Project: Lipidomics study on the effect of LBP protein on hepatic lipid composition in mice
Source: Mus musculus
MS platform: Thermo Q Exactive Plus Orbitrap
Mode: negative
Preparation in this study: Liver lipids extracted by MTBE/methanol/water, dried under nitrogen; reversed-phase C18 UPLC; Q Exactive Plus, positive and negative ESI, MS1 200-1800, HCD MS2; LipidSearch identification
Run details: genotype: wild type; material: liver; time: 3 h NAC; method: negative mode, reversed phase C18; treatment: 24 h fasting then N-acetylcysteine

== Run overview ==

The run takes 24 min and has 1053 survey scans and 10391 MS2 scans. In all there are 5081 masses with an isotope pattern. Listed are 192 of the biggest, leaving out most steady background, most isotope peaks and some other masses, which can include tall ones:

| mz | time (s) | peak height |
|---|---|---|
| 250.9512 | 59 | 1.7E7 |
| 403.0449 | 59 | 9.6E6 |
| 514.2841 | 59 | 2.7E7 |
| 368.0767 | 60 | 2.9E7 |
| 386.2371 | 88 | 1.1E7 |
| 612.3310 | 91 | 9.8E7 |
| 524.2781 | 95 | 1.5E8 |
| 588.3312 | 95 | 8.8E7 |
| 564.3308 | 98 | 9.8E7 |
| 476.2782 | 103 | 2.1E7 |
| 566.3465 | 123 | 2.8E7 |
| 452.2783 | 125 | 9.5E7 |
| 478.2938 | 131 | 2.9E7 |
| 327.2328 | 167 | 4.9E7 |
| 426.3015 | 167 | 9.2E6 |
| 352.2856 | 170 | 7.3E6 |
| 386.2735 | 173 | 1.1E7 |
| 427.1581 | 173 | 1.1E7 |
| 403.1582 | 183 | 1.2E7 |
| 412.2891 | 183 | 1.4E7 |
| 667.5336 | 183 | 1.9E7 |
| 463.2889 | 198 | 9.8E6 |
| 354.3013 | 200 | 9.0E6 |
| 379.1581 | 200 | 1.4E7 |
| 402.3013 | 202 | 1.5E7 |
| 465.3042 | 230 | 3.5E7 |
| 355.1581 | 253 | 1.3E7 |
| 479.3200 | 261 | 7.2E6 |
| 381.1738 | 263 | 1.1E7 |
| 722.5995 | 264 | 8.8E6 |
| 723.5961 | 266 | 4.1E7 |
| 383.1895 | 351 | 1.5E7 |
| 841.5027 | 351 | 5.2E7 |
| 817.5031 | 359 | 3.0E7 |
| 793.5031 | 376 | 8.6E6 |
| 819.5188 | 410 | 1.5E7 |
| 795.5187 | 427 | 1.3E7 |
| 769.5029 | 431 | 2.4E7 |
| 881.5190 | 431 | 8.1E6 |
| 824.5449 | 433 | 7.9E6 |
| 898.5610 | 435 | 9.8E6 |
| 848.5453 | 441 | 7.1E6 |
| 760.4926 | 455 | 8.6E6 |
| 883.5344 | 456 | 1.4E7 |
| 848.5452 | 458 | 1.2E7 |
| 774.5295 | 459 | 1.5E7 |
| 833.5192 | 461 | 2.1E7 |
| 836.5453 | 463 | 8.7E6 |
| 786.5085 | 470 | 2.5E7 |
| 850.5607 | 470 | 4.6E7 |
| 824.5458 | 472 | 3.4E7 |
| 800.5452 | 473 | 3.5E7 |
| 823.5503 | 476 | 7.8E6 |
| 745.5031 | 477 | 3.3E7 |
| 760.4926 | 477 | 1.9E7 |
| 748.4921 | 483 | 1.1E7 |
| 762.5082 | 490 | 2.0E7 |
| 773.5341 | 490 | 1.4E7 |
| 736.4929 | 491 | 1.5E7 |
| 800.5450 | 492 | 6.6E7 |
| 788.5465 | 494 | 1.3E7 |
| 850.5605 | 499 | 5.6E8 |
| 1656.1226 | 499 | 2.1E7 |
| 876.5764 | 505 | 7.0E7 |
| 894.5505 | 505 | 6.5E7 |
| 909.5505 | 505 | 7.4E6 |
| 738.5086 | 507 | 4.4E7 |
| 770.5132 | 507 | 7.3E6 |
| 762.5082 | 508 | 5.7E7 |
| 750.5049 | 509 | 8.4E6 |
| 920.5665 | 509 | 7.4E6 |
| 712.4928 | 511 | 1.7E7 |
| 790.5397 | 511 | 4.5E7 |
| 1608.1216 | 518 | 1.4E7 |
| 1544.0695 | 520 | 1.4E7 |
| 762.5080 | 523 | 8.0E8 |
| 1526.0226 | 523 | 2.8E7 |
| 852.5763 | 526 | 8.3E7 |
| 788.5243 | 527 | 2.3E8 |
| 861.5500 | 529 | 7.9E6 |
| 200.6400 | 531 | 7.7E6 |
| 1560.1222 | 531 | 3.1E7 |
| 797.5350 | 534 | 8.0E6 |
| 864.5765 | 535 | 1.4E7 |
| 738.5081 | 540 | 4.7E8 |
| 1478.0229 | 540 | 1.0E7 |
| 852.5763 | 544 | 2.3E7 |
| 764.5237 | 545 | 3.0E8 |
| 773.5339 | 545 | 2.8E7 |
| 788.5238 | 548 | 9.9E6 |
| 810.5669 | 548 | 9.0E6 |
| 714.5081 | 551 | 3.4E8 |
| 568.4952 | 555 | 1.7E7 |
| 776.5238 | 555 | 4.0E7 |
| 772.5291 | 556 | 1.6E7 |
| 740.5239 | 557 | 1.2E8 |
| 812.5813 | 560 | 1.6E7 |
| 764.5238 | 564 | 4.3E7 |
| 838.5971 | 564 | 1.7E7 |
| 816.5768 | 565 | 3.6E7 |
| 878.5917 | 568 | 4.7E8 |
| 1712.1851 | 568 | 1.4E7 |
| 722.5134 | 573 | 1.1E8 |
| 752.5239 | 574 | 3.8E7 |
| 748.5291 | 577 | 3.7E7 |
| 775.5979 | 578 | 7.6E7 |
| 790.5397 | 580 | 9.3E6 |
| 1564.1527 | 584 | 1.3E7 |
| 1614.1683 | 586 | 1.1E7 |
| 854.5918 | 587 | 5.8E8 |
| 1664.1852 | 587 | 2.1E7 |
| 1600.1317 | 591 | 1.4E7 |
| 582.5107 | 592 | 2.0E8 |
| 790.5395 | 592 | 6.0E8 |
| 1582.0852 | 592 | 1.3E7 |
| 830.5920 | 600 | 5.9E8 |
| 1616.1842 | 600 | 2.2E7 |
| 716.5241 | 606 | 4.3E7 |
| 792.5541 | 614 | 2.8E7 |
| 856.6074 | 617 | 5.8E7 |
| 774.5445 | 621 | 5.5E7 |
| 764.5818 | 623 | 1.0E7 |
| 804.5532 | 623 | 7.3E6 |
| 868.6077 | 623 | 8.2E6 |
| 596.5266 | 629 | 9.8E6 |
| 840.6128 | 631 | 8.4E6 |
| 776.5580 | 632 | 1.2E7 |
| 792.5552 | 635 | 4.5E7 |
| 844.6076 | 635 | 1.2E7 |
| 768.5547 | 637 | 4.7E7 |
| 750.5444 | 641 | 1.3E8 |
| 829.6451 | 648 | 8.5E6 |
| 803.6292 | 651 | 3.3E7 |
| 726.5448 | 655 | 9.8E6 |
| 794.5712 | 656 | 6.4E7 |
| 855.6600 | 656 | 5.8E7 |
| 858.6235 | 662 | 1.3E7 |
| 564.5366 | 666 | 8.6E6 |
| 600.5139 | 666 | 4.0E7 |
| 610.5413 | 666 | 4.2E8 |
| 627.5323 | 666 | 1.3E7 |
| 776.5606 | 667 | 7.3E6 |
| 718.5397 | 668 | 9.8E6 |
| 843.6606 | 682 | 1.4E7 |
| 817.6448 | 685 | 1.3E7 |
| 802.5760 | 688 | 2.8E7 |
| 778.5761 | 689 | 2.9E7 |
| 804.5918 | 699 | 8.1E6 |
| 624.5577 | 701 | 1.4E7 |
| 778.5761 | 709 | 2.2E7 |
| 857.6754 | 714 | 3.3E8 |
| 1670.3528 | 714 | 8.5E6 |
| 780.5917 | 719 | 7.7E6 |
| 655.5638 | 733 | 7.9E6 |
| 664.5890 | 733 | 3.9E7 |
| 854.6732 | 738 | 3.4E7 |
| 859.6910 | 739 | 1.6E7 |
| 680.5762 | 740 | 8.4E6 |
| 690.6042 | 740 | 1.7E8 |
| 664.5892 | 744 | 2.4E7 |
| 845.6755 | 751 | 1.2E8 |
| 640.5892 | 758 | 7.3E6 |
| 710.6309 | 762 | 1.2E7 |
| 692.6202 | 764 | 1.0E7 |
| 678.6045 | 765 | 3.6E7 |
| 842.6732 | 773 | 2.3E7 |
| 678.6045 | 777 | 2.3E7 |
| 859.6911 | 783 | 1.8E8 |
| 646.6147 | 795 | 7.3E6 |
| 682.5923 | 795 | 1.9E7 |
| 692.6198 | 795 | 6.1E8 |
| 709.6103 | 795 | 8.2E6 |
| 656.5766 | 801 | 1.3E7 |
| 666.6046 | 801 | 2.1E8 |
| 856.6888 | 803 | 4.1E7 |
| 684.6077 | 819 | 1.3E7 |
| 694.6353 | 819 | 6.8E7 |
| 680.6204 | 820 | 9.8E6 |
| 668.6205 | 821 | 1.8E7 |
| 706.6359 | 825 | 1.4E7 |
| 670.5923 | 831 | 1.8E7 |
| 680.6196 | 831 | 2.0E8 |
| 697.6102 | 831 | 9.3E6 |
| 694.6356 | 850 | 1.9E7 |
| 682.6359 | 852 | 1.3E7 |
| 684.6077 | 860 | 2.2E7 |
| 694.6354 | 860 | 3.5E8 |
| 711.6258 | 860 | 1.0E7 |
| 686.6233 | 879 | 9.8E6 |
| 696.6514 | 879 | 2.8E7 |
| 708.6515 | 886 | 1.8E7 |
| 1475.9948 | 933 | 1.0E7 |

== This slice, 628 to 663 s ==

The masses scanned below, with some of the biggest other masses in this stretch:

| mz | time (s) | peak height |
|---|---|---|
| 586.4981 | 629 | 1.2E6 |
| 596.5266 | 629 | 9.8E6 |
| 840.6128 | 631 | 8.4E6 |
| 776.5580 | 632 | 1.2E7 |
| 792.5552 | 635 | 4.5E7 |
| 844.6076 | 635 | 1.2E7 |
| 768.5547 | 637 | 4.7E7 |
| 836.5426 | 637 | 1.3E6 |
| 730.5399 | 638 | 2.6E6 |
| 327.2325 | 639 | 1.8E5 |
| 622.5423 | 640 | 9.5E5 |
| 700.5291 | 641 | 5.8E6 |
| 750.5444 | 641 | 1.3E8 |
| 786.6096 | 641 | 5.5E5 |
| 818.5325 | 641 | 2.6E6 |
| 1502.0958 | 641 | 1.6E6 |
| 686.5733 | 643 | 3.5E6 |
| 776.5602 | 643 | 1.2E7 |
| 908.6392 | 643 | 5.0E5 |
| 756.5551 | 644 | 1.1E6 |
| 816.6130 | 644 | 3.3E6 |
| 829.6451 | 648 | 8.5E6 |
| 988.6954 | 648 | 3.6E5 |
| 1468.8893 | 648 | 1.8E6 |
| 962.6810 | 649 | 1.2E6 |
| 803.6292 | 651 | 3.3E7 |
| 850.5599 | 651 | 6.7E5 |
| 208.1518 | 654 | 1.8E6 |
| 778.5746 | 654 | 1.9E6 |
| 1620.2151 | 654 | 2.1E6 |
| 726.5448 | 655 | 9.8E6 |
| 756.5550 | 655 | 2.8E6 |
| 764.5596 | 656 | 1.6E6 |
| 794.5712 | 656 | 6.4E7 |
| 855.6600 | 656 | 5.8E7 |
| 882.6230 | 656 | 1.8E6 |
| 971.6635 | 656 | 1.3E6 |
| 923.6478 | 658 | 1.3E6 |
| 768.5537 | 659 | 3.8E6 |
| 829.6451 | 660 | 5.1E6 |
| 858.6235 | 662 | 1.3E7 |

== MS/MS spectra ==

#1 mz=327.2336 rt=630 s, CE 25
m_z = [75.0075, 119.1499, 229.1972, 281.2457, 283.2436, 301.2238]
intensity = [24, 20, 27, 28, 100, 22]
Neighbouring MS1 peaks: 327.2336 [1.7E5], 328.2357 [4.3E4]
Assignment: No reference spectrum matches. Tentative formulas, best first: C22H31O2-, score 0.26. Precursor loses CO2 to 283.2436.

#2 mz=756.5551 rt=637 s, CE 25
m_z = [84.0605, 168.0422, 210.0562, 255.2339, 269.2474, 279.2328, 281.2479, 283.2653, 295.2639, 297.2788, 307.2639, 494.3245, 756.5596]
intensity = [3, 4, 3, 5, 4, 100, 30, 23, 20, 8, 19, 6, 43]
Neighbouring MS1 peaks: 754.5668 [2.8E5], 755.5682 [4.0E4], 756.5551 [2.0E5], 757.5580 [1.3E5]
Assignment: C42H79NO8P-; most likely C42H80NO8P as [M-H]-. No structure assigned. Confidence 0.96. Likely class: Glycerophospholipids.
Peaks:
- 756.5596 precursor
- 494.3245 C24H49NO7P-
- 307.2639 C20H35O2-
- 297.2788 C19H37O2-
- 295.2639 C19H35O2-
- 281.2479 C18H33O2-
- 279.2328 C18H31O2-
- 269.2474 C17H33O2-
- 168.0422 C4H11NO4P-

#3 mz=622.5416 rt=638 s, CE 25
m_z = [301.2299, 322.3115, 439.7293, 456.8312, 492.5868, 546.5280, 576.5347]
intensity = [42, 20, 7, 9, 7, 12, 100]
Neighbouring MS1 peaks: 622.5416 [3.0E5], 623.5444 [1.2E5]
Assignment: Composition C38H72NO5-; not identified further. Confidence 0.96.
Peaks:
- 576.5347 C37H70NO3- (CH2O2 lost)
- 322.3115 C21H40NO-

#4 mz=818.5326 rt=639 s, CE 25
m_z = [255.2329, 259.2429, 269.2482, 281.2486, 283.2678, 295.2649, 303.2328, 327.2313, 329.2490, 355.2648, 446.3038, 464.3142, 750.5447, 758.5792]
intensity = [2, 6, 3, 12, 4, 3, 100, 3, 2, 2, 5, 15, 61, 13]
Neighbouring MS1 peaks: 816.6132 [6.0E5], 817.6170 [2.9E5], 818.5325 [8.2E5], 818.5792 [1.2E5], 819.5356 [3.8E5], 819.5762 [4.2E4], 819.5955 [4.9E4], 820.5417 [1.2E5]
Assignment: [M-H+HCOONa]- of PE O-38:5, C43H78NO7P. This ion alone may not settle the call. Confidence 0.91.
Peaks:
- 750.5447 C43H77NO7P- (CHNaO2 lost)
- 303.2328 C20H31O2-
- 281.2486 C18H33O2-
- 259.2429 C19H31-

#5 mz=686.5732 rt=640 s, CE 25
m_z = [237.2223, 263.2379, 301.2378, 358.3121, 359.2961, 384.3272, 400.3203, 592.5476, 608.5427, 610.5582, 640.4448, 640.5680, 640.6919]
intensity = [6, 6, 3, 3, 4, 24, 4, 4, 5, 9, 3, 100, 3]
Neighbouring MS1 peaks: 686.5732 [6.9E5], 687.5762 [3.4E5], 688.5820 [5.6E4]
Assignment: Composition C43H76NO5-; not identified further. Confidence 1.00.
Peaks:
- 640.5680 C42H74NO3- (CH2O2 lost)
- 384.3272 C26H42NO-
- 359.2961 C24H39O2-
- 263.2379 C18H31O-
- 237.2223 C16H29O-

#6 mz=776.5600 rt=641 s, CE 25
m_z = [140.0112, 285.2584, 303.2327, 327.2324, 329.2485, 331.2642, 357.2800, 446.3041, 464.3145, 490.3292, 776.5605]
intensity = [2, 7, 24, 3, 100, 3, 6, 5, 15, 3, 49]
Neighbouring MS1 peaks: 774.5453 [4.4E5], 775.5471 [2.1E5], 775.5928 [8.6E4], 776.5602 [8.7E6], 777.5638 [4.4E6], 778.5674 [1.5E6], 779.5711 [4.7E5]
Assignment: C45H79NO7P-; most likely C45H80NO7P as [M-H]-. No structure assigned. Confidence 0.95. Likely class: Glycerophospholipids.
Peaks:
- 776.5605 precursor
- 464.3145 C23H47NO6P-
- 446.3041 C23H45NO5P-
- 357.2800 C24H37O2-
- 329.2485 C22H33O2-
- 303.2327 C20H31O2-
- 285.2584 C21H33-

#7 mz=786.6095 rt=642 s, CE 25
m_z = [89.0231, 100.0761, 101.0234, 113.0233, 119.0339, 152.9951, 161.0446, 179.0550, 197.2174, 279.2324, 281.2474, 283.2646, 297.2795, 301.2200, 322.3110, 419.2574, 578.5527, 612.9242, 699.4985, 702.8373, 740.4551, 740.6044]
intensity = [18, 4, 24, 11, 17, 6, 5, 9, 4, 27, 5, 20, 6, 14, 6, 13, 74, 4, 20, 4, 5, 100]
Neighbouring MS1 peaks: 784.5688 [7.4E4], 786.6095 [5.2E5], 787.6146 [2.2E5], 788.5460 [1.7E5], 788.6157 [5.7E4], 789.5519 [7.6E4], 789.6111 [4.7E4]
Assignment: Composition C44H84NO10-; not identified further. Confidence 0.95.
Peaks:
- 740.6044 C43H82NO8- (CH2O2 lost)
- 578.5527 C37H72NO3-
- 322.3110 C21H40NO-
- 297.2795 C19H37O2-
- 283.2646 C18H35O2-
- 281.2474 C18H33O2-
- 279.2324 C18H31O2-
- 179.0550 C6H11O6-
- 161.0446 C6H9O5-
- 119.0339 C4H7O4-
- 113.0233 C5H5O3-
- 101.0234 C4H5O3-

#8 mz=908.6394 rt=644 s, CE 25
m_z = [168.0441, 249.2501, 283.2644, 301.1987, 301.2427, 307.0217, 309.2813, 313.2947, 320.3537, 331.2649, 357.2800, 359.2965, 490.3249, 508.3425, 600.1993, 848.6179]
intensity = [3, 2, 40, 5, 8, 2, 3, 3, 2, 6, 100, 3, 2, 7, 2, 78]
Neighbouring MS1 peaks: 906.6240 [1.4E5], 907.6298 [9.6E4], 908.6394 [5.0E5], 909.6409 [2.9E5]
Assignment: Level 3: PC 18:0_24:5 | C50H90NO8P | [M+HCOO]-.
Peaks:
- 848.6179 C49H87NO8P- (C2H4O2 lost)
- 357.2800 C24H37O2-
- 331.2649 C22H35O2-
- 283.2644 C18H35O2-

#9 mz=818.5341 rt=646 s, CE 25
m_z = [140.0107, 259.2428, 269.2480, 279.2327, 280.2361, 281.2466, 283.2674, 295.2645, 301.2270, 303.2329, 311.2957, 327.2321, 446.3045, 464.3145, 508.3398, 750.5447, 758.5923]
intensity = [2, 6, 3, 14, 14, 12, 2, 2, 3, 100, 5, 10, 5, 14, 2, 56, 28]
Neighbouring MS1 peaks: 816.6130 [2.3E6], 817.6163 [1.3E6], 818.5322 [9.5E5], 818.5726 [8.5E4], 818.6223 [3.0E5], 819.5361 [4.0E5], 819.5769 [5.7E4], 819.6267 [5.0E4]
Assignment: Likely the lipid PE O-38:5 (C43H78NO7P, [M-H+HCOONa]-). This ion alone may not settle the call. Confidence 0.81.
Peaks:
- 750.5447 C43H77NO7P- (CHNaO2 lost)
- 327.2321 C22H31O2-
- 311.2957 C20H39O2-
- 303.2329 C20H31O2-
- 281.2466 C16H34NaO2-
- 279.2327 C18H31O2-
- 259.2428 C19H31-

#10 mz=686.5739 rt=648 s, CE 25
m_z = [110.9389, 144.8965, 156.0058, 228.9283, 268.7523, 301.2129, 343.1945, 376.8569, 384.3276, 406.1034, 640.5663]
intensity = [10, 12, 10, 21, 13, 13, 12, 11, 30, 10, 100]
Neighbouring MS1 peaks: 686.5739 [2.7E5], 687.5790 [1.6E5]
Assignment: Tentative composition C43H76NO5-. Confidence 0.71.
Peaks:
- 640.5663 C42H74NO3- (CH2O2 lost)
- 384.3276 C26H42NO-

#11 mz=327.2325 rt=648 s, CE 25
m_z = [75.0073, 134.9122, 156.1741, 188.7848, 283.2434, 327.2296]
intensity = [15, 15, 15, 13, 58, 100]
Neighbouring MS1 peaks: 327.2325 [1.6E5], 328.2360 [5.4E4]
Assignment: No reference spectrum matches. Tentative formulas, best first: C22H31O2-, score 0.23. Precursor loses CO2 to 283.2434.

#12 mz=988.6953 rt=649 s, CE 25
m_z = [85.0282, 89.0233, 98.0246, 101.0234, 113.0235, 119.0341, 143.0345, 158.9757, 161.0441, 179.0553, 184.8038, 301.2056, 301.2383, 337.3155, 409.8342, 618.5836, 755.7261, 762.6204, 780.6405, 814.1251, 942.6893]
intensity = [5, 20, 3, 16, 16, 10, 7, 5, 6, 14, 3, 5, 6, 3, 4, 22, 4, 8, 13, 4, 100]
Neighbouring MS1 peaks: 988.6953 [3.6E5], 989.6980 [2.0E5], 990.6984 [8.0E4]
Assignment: Composition C53H98NO15-; not identified further. Confidence 0.93. Likely class: Sphingolipids.
Peaks:
- 942.6893 C52H96NO13- (CH2O2 lost)
- 618.5836 C40H76NO3-
- 301.2383 C17H33O4-
- 179.0553 C6H11O6-
- 143.0345 C6H7O4-
- 119.0341 C4H7O4-
- 113.0235 C5H5O3-
- 101.0234 C4H5O3-

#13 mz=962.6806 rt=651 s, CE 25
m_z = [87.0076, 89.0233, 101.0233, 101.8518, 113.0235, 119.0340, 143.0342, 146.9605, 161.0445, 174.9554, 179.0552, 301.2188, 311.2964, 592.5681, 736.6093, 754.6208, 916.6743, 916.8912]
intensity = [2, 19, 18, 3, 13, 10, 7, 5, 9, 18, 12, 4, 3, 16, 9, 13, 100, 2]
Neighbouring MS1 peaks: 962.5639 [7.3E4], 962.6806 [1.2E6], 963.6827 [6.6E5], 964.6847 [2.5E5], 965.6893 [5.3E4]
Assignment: Composition C51H96NO15-; not identified further. Confidence 0.97. Likely class: Sphingolipids.
Peaks:
- 916.6743 C50H94NO13- (CH2O2 lost)
- 754.6208 C44H84NO8-
- 736.6093 C44H82NO7-
- 592.5681 C38H74NO3-
- 179.0552 C6H11O6-
- 161.0445 C6H9O5-
- 143.0342 C6H7O4-
- 119.0340 C4H7O4-
- 113.0235 C5H5O3-

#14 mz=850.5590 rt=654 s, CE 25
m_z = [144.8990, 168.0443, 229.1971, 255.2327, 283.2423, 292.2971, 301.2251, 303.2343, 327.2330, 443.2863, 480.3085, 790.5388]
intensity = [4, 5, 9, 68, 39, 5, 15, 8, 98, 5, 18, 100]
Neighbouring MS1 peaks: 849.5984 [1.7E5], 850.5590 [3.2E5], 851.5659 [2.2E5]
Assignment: The fragments point to phosphatidylcholine: PC 16:0_22:6, C46H80NO8P, [M+HCOO]-.
Peaks:
- 790.5388 C45H77NO8P- (C2H4O2 lost)
- 480.3085 C23H47NO7P-
- 327.2330 C22H31O2-
- 283.2423 C21H31-
- 255.2327 C16H31O2-

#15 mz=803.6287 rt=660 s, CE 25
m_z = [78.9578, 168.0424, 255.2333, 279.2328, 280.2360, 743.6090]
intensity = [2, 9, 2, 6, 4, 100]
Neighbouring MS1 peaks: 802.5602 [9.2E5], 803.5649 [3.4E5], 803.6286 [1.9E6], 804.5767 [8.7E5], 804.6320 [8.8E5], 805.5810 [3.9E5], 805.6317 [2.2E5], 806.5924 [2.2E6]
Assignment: sphingomyelin; SM 38:1;O2; C43H87N2O6P; [M+HCOO]-.
Peaks:
- 279.2328 C18H31O2-
- 168.0424 C4H11NO4P-

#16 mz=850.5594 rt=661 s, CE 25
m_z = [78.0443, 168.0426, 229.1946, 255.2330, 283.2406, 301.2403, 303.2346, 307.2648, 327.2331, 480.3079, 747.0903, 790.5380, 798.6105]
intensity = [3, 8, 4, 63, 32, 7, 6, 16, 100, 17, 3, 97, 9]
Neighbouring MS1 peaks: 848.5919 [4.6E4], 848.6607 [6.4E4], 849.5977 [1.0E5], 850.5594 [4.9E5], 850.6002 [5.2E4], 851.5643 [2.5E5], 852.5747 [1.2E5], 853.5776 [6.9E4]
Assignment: phosphatidylcholine; PC 16:0_22:6; C46H80NO8P; [M+HCOO]-.
Peaks:
- 790.5380 C45H77NO8P- (C2H4O2 lost)
- 480.3079 C23H47NO7P-
- 327.2331 C22H31O2-
- 307.2648 C20H35O2-
- 255.2330 C16H31O2-
- 168.0426 C4H11NO4P-

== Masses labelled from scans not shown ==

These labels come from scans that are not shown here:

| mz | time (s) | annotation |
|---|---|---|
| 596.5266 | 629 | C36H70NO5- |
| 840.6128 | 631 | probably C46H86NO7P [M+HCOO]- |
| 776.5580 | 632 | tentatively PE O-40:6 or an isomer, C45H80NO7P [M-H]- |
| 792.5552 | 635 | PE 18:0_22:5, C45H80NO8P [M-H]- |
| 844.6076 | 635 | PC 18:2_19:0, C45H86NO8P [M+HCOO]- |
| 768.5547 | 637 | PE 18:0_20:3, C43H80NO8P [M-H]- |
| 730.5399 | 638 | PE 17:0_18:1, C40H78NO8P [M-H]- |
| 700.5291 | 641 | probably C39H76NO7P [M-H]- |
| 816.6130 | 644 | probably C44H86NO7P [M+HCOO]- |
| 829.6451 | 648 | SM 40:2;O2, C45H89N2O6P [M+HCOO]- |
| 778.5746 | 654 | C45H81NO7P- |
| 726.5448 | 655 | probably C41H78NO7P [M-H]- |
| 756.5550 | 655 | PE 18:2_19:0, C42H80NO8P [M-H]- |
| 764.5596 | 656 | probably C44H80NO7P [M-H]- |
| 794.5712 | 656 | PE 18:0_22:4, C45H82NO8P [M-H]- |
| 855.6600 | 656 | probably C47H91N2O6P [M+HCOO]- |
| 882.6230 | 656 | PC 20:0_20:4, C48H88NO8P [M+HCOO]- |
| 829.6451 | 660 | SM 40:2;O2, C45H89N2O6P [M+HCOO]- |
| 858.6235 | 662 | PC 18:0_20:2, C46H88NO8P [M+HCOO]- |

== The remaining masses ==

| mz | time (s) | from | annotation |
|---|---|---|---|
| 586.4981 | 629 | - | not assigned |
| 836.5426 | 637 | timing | probably [M-H+HCOONa]- of the molecule that gives 768.5547 (PE 18:0_20:3) |
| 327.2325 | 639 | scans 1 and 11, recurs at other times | not assigned (perhaps background, or a peak's tail) |
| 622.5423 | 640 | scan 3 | C38H72NO5- |
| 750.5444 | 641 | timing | probably [M-H]- of the molecule that gives 818.5325 (likely PE O-38:5) |
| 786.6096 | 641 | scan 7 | C44H84NO10- |
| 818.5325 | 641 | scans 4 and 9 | likely PE O-38:5, C43H78NO7P [M-H+HCOONa]- |
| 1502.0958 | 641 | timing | probably [2M-H]- of the molecule that gives 818.5325 (likely PE O-38:5) |
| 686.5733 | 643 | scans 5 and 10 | C43H76NO5- |
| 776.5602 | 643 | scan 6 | probably C45H80NO7P [M-H]- |
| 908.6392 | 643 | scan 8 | PC 18:0_24:5, C50H90NO8P [M+HCOO]- |
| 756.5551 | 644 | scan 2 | probably C42H80NO8P [M-H]- |
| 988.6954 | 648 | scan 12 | C53H98NO15- |
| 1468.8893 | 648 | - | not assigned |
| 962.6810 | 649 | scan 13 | C51H96NO15- |
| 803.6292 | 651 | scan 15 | SM 38:1;O2, C43H87N2O6P [M+HCOO]- |
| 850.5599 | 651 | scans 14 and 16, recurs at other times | PC 16:0_22:6, C46H80NO8P [M+HCOO]- (perhaps background, or a peak's tail) |
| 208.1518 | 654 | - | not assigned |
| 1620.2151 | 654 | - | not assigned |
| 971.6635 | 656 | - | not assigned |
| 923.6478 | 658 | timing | probably [M+HCOO+HCOONa]- of the molecule that gives 855.6600 (C47H91N2O6P) |
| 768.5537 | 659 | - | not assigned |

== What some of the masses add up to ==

- At 637 s, 2 masses probably come from one molecule, PE 18:0_20:3 (C43H80NO8P): 768.5547 [M-H]- and 836.5426 [M-H+HCOONa]-.
- At 641 s, 3 masses probably come from one molecule, likely PE O-38:5 (C43H78NO7P): 818.5325 [M-H+HCOONa]-, 750.5444 [M-H]- and 1502.0958 [2M-H]-.
- At 656 s, 2 masses probably come from one molecule, C47H91N2O6P: 855.6600 [M+HCOO]- and 923.6478 [M+HCOO+HCOONa]-.